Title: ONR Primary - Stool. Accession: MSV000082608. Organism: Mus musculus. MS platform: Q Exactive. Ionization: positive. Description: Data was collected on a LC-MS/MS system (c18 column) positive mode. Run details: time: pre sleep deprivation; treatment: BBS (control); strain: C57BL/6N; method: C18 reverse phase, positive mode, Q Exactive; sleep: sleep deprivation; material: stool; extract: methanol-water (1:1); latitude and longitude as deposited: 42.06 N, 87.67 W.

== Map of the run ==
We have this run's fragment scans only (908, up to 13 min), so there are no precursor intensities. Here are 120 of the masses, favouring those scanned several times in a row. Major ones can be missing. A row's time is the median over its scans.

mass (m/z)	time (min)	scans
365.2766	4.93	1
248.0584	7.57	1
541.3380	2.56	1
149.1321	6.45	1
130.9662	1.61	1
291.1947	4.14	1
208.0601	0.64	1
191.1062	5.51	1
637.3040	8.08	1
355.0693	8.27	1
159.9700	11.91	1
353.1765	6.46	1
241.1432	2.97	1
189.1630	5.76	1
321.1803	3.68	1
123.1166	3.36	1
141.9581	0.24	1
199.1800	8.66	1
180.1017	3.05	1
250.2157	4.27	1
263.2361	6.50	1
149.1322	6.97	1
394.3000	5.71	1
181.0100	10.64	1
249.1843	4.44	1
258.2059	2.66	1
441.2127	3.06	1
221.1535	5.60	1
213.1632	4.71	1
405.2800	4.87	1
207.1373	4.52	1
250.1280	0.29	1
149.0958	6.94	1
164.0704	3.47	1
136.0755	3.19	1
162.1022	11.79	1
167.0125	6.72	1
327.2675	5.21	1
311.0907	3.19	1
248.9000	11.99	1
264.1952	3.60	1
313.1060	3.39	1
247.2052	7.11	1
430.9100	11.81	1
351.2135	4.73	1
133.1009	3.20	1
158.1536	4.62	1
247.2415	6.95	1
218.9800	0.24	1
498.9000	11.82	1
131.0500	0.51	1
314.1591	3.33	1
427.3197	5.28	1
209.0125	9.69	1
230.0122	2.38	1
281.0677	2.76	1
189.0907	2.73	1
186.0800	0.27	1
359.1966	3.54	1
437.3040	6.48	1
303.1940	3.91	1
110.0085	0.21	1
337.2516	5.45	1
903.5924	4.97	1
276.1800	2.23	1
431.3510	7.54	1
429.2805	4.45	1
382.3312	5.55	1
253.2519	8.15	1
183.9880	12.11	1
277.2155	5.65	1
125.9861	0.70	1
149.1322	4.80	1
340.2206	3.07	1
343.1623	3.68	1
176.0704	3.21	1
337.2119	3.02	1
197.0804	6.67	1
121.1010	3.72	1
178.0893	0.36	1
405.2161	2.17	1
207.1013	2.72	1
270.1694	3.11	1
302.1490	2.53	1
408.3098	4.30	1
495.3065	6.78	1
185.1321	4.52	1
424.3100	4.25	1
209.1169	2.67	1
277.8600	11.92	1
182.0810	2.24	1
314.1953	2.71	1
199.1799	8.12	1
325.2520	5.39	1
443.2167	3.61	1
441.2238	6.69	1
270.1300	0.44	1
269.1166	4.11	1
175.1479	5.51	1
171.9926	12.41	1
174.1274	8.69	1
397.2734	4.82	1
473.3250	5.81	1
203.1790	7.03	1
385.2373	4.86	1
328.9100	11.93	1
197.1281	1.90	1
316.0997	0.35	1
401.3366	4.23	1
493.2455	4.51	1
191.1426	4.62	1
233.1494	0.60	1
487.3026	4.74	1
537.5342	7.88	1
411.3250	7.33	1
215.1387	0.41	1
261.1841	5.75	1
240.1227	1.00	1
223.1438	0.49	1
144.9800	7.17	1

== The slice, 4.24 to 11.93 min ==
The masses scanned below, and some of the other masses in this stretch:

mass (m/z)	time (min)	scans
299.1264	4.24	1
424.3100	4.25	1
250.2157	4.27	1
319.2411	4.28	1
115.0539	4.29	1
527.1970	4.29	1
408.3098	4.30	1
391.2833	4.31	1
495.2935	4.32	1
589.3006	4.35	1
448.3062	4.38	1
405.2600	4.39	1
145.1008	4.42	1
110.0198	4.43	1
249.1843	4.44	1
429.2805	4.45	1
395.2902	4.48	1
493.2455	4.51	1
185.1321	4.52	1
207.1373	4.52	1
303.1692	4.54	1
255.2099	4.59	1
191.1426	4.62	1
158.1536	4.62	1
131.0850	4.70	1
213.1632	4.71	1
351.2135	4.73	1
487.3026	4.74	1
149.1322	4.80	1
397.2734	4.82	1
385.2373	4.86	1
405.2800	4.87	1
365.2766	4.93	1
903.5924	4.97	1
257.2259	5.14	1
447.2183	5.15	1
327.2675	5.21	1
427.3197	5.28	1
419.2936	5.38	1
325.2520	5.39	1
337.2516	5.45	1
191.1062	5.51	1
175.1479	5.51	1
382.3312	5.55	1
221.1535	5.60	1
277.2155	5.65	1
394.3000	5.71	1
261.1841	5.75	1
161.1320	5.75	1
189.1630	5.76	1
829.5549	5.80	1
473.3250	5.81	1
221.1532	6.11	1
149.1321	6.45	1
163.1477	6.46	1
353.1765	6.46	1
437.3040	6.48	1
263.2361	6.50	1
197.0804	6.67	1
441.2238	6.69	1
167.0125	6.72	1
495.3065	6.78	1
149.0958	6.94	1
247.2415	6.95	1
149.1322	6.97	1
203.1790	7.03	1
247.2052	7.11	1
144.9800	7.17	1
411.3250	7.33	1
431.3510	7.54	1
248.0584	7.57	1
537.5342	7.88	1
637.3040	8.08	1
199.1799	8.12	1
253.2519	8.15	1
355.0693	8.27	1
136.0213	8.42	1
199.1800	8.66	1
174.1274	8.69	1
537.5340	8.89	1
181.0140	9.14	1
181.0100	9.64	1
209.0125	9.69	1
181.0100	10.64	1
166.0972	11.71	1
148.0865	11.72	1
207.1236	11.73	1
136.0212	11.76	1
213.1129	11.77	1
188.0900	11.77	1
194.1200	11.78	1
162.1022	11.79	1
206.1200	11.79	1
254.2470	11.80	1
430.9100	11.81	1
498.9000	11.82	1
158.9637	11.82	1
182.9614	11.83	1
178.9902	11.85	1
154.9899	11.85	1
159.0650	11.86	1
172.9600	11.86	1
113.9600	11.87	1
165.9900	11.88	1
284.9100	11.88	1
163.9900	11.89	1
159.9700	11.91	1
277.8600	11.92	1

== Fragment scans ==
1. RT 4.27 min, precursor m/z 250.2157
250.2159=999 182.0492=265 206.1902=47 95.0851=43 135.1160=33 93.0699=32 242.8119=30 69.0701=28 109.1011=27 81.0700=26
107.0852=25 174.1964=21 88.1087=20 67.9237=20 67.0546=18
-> Composition C16H28NO+; not identified further. This scan alone may not settle the call.

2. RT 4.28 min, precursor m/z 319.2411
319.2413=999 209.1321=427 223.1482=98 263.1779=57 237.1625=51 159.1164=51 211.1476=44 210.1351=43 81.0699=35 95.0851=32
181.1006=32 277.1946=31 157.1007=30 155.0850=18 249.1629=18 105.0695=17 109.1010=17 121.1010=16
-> Ion formula probably C24H31+. This scan alone may not settle the call. Estimated probability 0.61.
Peak assignments:
81.0699 = C6H9+
95.0851 = C7H11+
105.0695 = C8H9+
155.0850 = C12H11+ loss of C12H20
157.1007 = C12H13+ loss of C12H18
159.1164 = C12H15+ loss of C12H16
181.1006 = C14H13+ loss of C10H18
209.1321 = C16H17+ loss of C8H14
211.1476 = C16H19+ loss of C8H12
223.1482 = C17H19+ loss of C7H12
237.1625 = C18H21+ loss of C6H10
249.1629 = C19H21+ loss of C5H10
277.1946 = C21H25+ loss of C3H6
319.2413 = precursor

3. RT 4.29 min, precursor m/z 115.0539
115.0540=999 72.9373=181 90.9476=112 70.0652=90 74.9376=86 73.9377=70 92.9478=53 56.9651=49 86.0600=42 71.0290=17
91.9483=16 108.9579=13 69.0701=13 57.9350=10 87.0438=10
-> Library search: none. No formula scored well.

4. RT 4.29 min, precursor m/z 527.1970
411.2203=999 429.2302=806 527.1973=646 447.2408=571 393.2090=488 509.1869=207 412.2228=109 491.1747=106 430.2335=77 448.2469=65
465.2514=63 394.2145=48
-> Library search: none. No formula scored well. Losses from the precursor: H2O to 509.1869, 2 H2O to 491.1747, SO3 to 447.2408.

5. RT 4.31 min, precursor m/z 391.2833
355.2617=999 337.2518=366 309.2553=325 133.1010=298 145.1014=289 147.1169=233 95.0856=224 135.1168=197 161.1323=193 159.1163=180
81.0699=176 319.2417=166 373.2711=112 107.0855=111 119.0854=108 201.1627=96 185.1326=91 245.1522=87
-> C24H39O4+; most likely C24H38O4 as [M+H]+. No structure assigned. Estimated probability 0.90. Class: Steroids and steroid derivatives.
Peak assignments:
81.0699 = C6H9+
95.0856 = C7H11+
107.0855 = C8H11+
119.0854 = C9H11+
133.1010 = C10H13+
135.1168 = C10H15+
145.1014 = C11H13+
147.1169 = C11H15+
159.1163 = C12H15+
161.1323 = C12H17+
185.1326 = C14H17+
201.1627 = C15H21+ loss of C9H18O4
319.2417 = C24H31+
337.2518 = C24H33O+ loss of 3 H2O
355.2617 = C24H35O2+ loss of 2 H2O

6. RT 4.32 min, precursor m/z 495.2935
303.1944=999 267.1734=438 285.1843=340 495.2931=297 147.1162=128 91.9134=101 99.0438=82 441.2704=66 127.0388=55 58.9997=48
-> C27H43O8+; most likely C27H42O8 as [M+H]+. No structure assigned. Estimated probability 0.81. Class: Steroids and steroid derivatives. This scan alone may not settle the call.
Peak assignments:
99.0438 = C5H7O2+
127.0388 = C6H7O3+
147.1162 = C11H15+
267.1734 = C19H23O+
285.1843 = C19H25O2+
303.1944 = C19H27O3+ loss of C8H16O5
495.2931 = precursor

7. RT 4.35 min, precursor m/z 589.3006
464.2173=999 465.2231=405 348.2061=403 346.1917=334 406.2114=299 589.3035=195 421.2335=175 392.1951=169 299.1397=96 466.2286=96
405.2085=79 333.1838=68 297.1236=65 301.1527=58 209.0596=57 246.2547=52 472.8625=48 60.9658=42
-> C33H41N4O6+; most likely C33H40N4O6 as [M+H]+. No structure assigned. Estimated probability 0.82. Class: Tetrapyrroles and derivatives.
Structure candidates for C33H40N4O6 [M+H]+, most likely first:
CC=C1C(=CC2=NC(=Cc3[nH]c(CC4NC(=O)C(CC)=C4C)c(C)c3CCC(=O)O)C(CCC(=O)O)=C2C)NC(=O)C1C (in silico), p=10%
other, p=90%
Peak assignments:
209.0596 = C14H9O2+
297.1236 = C17H17N2O3+
299.1397 = C17H19N2O3+
333.1838 = C23H25O2+
346.1917 = C22H24N3O+
348.2061 = C22H26N3O+
392.1951 = C23H26N3O3+ loss of C10H15NO3
406.2114 = C24H28N3O3+ loss of C9H13NO3
421.2335 = C22H33N2O6+ loss of C11H8N2
464.2173 = C26H30N3O5+ loss of C7H11NO
589.3035 = precursor

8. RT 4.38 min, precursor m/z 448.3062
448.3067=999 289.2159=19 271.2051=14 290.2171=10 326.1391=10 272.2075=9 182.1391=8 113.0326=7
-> Composition C26H42NO5+; not identified further. This scan alone may not settle the call.

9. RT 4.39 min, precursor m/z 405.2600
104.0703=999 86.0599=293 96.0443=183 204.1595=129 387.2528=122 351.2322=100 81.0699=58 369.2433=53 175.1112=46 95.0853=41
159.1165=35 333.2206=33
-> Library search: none. Tentative formulas, best first: C19H37N2O7+, score 0.25. Low-mass fragments fit 104.0703 C4H10NO2+, 96.0443 C5H6NO+, 86.0599 C4H8NO+, 81.0699 C6H9+.

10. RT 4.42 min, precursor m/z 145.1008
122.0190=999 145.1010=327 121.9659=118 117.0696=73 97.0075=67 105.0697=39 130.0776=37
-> Composition C11H13+; not identified further. This scan alone may not settle the call. Much of the strong signal is not assigned to this ion.

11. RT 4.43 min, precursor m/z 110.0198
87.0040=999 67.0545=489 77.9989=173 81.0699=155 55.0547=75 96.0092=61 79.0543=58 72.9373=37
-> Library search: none. No formula scored well.

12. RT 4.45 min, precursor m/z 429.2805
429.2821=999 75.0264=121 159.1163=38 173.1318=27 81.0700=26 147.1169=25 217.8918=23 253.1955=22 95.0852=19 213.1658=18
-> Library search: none. Tentative formulas, best first: C27H41O2S+, score 0.31. Low-mass fragments fit 173.1318 C13H17+, 159.1163 C12H15+, 147.1169 C11H15+, 95.0852 C7H11+, 81.0700 C6H9+.

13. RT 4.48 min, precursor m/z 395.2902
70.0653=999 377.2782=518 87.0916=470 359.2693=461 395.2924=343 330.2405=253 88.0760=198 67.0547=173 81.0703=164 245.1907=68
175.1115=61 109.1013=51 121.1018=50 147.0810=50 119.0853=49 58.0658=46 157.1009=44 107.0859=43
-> C22H39N2O4+; most likely C22H38N2O4 as [M+H]+. No structure assigned. Estimated probability 0.83.
Peak assignments:
58.0658 = C3H8N+
67.0547 = C5H7+
70.0653 = C4H8N+
81.0703 = C6H9+
87.0916 = C4H11N2+
88.0760 = C4H10NO+
107.0859 = C8H11+
109.1013 = C8H13+
119.0853 = C9H11+
121.1018 = C9H13+
147.0810 = C10H11O+
157.1009 = C12H13+
175.1115 = C12H15O+
359.2693 = C22H35N2O2+ loss of 2 H2O
377.2782 = C22H37N2O3+ loss of H2O
395.2924 = precursor

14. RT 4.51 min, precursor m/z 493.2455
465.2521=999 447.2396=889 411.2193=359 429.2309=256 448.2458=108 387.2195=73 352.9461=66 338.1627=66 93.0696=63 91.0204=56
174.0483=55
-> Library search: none. No formula scored well. Losses from the precursor: CO to 465.2521, CH2O2 to 447.2396, CH2O2 + H2O to 429.2309. Low-mass fragments fit 93.0696 C7H9+.

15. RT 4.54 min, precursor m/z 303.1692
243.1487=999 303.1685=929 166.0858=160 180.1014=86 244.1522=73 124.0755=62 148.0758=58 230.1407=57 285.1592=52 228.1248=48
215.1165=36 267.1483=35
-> Tentatively CCC1=C(C)C(=O)NC1=Cc1[nH]c(C)c(CCC(=O)O)c1C or a related isomer (C17H22N2O3, [M+H]+). Estimated probability 0.52. Class: Tetrapyrroles and derivatives.
Structure candidates for C17H22N2O3 [M+H]+, most likely first:
CCC1=C(C)C(=O)NC1=Cc1[nH]c(C)c(CCC(=O)O)c1C, p=29%
CCC1=C(CC)C(=Cc2[nH]cc(CCC(=O)O)c2C)NC1=O, p=5%
CCC1=C(C)C(=O)NC1=Cc1cc(C)c(CCCC(=O)O)[nH]1, p=4%
other, p=62%
Peak assignments:
124.0755 = C7H10NO+ loss of C10H13NO2
148.0758 = C9H10NO+ loss of C8H13NO2
166.0858 = C9H12NO2+ loss of C8H11NO
180.1014 = C10H14NO2+ loss of C7H9NO
243.1487 = C15H19N2O+ loss of C2H4O2
285.1592 = C17H21N2O2+ loss of H2O
303.1685 = precursor

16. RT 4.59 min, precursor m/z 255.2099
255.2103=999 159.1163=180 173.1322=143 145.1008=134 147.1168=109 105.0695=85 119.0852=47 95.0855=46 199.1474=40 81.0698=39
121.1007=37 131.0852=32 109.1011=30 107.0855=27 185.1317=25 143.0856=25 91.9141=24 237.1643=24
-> Tentatively androst-5-en-3beta,17beta-diol, CC12CCC(O)CC1=CCC1C2CCC2(C)C(O)CCC12 or a related isomer (C19H30O2, [M+H-2H2O]+). Estimated probability 0.54. Class: Steroids and steroid derivatives.
Structure candidates for C19H30O2 [M+H-2H2O]+, most likely first:
androst-5-en-3beta,17beta-diol, CC12CCC(O)CC1=CCC1C2CCC2(C)C(O)CCC12, p=19%
CC12C=CCC1C1C(O)CC3CC(O)CCC3(C)C1CC2, p=13%
Cetadiol, CC12CCC3C(CC=C4CC(O)CCC43C)C1CC(O)C2, p=5%
other, p=63%
Peak assignments:
81.0698 = C6H9+ loss of C13H18
95.0855 = C7H11+ loss of C12H16
105.0695 = C8H9+ loss of C11H18
107.0855 = C8H11+ loss of C11H16
109.1011 = C8H13+ loss of C11H14
119.0852 = C9H11+ loss of C10H16
121.1007 = C9H13+ loss of C10H14
131.0852 = C10H11+ loss of C9H16
143.0856 = C11H11+ loss of C8H16
145.1008 = C11H13+ loss of C8H14
147.1168 = C11H15+ loss of C8H12
159.1163 = C12H15+ loss of C7H12
173.1322 = C13H17+ loss of C6H10
185.1317 = C14H17+ loss of C5H10
199.1474 = C15H19+ loss of C4H8
255.2103 = precursor

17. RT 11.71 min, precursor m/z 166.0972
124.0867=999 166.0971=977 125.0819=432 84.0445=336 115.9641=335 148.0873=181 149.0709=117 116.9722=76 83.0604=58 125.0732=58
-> C8H12N3O+; most likely C8H11N3O as [M+H]+. No structure assigned. Estimated probability 0.85.
Structure candidates for C8H11N3O [M+H]+, most likely first:
N-(2,5-dimethylpyrimidin-4-yl)acetamide, CC(=O)Nc1nc(C)ncc1C (in silico), p=9%
CC(=O)Nc1cnc(C)nc1C (in silico), p=4%
CC(=O)Nc1nc(C)cnc1C (in silico), p=4%
other, p=83%
Peak assignments:
83.0604 = C4H7N2+ loss of C4H5NO
84.0445 = C4H6NO+ loss of C4H6N2
124.0867 = C6H10N3+ loss of C2H2O
148.0873 = C8H10N3+ loss of H2O
149.0709 = C8H9N2O+ loss of NH3
166.0971 = precursor

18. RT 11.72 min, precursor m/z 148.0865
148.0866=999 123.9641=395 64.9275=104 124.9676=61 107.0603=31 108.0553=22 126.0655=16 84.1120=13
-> Composition C8H10N3+; not identified further. This scan alone may not settle the call.

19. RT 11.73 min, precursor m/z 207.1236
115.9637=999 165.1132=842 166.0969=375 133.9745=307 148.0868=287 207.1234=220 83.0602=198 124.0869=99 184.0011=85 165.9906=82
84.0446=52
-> Composition C10H15N4O+; not identified further. Estimated probability 0.95.
Peak assignments:
83.0602 = C4H7N2+ loss of C6H8N2O
84.0446 = C4H6NO+ loss of C6H9N3
124.0869 = C6H10N3+ loss of C4H5NO
148.0868 = C8H10N3+ loss of C2H5NO
165.1132 = C8H13N4+ loss of C2H2O
166.0969 = C8H12N3O+ loss of C2H3N
207.1234 = precursor

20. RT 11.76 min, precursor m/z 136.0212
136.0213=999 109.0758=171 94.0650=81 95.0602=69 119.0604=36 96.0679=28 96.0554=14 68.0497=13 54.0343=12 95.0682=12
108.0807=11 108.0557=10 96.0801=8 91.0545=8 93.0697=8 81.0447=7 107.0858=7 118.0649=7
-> Ion formula probably C7H6NS+. The call may need more than this one scan.

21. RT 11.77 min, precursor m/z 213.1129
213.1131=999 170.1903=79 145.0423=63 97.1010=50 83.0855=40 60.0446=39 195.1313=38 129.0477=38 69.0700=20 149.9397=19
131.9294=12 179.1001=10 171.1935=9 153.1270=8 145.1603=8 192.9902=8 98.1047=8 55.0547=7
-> Ion formula probably C12H13N4+. This scan alone may not settle the call.

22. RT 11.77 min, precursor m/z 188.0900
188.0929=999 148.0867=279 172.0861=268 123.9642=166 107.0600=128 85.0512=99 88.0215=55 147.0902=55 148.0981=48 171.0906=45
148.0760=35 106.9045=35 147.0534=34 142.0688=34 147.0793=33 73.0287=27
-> Reads as siloxane background ion. This scan alone may not settle the call. Estimated probability 0.93.

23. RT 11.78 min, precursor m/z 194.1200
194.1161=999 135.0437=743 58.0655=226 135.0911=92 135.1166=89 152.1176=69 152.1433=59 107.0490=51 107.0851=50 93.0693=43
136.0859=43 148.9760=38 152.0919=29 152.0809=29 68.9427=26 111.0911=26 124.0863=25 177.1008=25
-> Ion formula probably C11H16NO2+. Estimated probability 0.80.
Peak assignments:
58.0655 = C3H8N+ loss of C8H8O2
93.0693 = C7H9+ loss of C4H7NO2
107.0490 = C7H7O+ loss of C4H9NO
107.0851 = C8H11+ loss of C3H5NO2
135.0437 = C8H7O2+ loss of C3H9N
135.1166 = C10H15+ loss of CHNO2
194.1161 = precursor

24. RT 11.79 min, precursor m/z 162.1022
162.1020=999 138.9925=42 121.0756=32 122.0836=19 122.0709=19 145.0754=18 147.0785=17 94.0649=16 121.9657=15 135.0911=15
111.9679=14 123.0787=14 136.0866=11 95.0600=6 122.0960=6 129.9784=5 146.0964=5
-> Composition C9H12N3+; not identified further. Estimated probability 1.00.
Peak assignments:
94.0649 = C6H8N+ loss of C3H4N2
95.0600 = C5H7N2+ loss of C4H5N
121.0756 = C7H9N2+ loss of C2H3N
122.0709 = C6H8N3+ loss of C3H4
122.0836 = C7H10N2+•
122.0960 = C8H12N+ loss of CN2
123.0787 = C6H9N3+•
135.0911 = C8H11N2+ loss of HCN
136.0866 = C7H10N3+ loss of C2H2
145.0754 = C9H9N2+ loss of NH3
147.0785 = C8H9N3+•
162.1020 = precursor

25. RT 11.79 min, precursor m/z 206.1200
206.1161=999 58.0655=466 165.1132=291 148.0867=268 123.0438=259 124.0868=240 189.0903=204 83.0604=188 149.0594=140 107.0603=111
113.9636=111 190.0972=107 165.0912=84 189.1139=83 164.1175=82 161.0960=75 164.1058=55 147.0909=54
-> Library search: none. No formula scored well. Low-mass fragments fit 58.0655 C3H8N+.

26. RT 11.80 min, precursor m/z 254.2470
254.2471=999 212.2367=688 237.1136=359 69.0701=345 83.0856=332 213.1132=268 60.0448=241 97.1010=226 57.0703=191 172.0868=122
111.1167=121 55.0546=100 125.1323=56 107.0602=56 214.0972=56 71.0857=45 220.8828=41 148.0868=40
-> C16H32NO+; most likely C16H31NO as [M+H]+. No structure assigned. Estimated probability 0.78.
Peak assignments:
55.0546 = C4H7+ loss of C12H25NO
57.0703 = C4H9+ loss of C12H23NO
60.0448 = C2H6NO+ loss of C14H26
69.0701 = C5H9+ loss of C11H23NO
71.0857 = C5H11+ loss of C11H21NO
83.0856 = C6H11+ loss of C10H21NO
97.1010 = C7H13+ loss of C9H19NO
111.1167 = C8H15+ loss of C8H17NO
125.1323 = C9H17+ loss of C7H15NO
212.2367 = C14H30N+ loss of C2H2O
254.2471 = precursor

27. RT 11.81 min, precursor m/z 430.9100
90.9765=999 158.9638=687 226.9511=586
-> Reads as salt cluster ion. Estimated probability 0.80.

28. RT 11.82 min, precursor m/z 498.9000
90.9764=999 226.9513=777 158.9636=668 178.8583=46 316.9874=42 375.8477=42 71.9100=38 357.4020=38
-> Reads as salt cluster ion. Estimated probability 0.96.

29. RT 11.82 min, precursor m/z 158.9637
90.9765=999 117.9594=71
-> Reads as salt cluster ion. Estimated probability 0.80.

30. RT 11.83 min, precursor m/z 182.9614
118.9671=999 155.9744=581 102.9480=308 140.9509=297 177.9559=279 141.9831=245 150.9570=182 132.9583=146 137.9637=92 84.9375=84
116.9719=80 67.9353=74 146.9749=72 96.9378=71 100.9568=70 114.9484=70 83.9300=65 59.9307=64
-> Reads as inorganic or metal-containing ion. Estimated probability 0.80.

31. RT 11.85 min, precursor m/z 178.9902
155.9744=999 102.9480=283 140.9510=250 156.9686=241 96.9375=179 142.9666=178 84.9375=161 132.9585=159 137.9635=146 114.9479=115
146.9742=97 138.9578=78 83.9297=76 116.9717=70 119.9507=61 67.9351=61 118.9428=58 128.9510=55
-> Reads as inorganic or metal-containing ion. Estimated probability 0.80.

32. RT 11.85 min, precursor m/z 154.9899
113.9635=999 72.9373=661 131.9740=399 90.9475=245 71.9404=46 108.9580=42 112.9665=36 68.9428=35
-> Reads as inorganic or metal-containing ion. Estimated probability 0.80.

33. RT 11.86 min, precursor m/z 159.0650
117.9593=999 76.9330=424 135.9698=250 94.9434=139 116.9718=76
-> Reads as inorganic or metal-containing ion. Estimated probability 0.80.

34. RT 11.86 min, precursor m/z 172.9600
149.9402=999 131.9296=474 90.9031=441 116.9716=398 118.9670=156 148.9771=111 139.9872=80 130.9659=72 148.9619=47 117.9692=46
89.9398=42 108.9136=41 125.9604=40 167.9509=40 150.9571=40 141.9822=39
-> Reads as inorganic or metal-containing ion. Estimated probability 0.80.

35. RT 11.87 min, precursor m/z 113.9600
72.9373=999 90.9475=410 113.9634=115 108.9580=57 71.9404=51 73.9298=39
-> Reads as inorganic or metal-containing ion. Estimated probability 0.80.

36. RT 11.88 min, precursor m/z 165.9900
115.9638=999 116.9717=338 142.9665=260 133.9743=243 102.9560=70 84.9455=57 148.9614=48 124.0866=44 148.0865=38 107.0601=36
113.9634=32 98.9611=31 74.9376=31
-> Reads as inorganic or metal-containing ion. Estimated probability 0.80.

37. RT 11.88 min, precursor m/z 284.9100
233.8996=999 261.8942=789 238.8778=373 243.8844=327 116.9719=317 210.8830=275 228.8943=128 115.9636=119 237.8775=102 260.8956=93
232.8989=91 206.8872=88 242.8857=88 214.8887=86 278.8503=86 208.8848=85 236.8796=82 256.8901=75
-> Reads as inorganic or metal-containing ion. Estimated probability 0.80.

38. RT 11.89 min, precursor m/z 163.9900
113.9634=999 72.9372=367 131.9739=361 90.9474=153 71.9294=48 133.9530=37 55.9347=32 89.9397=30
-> Reads as inorganic or metal-containing ion. Estimated probability 0.80.

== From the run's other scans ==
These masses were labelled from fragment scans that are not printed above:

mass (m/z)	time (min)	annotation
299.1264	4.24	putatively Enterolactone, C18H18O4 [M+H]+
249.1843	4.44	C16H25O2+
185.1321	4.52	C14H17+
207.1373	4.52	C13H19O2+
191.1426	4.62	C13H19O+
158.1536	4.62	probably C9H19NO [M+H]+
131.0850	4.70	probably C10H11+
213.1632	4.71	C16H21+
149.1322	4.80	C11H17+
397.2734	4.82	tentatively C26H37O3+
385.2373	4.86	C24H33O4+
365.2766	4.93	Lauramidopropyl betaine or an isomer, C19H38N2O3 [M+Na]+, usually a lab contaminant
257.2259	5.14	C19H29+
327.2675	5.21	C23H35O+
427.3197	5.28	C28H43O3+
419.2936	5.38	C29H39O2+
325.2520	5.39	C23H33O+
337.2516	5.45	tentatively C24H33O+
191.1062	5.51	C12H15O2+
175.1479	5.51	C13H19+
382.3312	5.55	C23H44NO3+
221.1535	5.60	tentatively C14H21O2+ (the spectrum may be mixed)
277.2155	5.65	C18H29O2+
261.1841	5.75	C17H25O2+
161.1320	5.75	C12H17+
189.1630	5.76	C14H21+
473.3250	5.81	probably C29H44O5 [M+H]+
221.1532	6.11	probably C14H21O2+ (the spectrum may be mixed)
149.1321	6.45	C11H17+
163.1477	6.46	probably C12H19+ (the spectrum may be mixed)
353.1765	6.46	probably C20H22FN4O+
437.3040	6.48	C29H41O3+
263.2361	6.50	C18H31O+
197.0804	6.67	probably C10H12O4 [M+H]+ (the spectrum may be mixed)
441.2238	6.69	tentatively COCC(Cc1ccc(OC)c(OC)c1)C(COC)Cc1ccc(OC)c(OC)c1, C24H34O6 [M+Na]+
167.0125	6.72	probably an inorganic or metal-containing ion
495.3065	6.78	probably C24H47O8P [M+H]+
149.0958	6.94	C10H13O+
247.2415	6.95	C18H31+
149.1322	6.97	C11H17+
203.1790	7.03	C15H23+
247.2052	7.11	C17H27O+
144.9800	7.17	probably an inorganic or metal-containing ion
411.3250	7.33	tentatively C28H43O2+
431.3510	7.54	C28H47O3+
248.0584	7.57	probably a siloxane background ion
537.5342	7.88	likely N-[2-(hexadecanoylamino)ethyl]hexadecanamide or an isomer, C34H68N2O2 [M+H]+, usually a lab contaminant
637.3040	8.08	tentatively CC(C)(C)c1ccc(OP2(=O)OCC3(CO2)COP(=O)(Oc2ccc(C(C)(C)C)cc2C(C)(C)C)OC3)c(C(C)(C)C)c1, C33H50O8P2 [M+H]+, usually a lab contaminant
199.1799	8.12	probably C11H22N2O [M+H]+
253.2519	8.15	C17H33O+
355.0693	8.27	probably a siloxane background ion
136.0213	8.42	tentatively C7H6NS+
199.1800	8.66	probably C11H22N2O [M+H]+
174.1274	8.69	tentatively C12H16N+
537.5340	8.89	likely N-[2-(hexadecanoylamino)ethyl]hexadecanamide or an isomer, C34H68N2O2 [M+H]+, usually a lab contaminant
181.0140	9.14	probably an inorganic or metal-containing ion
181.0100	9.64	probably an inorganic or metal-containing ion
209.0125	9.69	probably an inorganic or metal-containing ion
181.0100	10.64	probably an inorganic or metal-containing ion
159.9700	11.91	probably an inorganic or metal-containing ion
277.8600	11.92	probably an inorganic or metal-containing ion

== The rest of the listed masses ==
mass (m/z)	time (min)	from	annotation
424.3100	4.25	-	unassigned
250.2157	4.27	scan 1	probably C16H28NO+
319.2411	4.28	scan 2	tentatively C24H31+
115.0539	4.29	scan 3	unassigned
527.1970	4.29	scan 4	unassigned
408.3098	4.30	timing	probably [M+NH4]+ of the molecule that gives 391.2833 (C24H38O4)
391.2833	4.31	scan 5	probably C24H38O4 [M+H]+
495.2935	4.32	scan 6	probably C27H42O8 [M+H]+
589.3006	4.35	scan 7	probably C33H40N4O6 [M+H]+
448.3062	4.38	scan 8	probably C26H42NO5+
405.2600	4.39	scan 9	unassigned
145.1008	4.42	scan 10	probably C11H13+ (the spectrum may be mixed)
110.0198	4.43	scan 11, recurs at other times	unassigned (perhaps background, or a peak's tail)
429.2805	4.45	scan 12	unassigned
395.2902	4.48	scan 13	probably C22H38N2O4 [M+H]+
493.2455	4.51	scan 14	unassigned
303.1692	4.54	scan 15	tentatively CCC1=C(C)C(=O)NC1=Cc1[nH]c(C)c(CCC(=O)O)c1C or an isomer, C17H22N2O3 [M+H]+
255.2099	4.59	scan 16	tentatively androst-5-en-3beta,17beta-diol or an isomer, C19H30O2 [M+H-2H2O]+
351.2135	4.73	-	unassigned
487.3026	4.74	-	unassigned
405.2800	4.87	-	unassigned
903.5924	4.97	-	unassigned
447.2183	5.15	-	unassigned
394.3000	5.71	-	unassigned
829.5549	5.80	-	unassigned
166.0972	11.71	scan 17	probably C8H11N3O [M+H]+
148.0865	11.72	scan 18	probably C8H10N3+
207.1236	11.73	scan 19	C10H15N4O+
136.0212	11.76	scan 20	tentatively C7H6NS+
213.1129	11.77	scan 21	tentatively C12H13N4+
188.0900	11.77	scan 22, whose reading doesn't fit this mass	unassigned
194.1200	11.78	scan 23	tentatively C11H16NO2+
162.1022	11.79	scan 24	C9H12N3+
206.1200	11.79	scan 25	unassigned
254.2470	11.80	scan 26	probably C16H31NO [M+H]+
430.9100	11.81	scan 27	probably a salt cluster ion
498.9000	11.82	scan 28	probably a salt cluster ion
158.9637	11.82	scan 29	probably a salt cluster ion
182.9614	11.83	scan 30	probably an inorganic or metal-containing ion
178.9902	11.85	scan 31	probably an inorganic or metal-containing ion
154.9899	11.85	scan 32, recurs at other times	probably an inorganic or metal-containing ion (perhaps background, or a peak's tail)
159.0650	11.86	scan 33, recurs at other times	probably an inorganic or metal-containing ion (perhaps background, or a peak's tail)
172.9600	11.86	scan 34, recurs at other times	probably an inorganic or metal-containing ion (perhaps background, or a peak's tail)
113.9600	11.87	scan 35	probably an inorganic or metal-containing ion
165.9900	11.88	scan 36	probably an inorganic or metal-containing ion
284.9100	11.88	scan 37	probably an inorganic or metal-containing ion
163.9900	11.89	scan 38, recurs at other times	probably an inorganic or metal-containing ion (perhaps background, or a peak's tail)

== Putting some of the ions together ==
- At 4.31 min, 2 masses probably come from one molecule, C24H38O4: 391.2833 [M+H]+ and 408.3098 [M+NH4]+.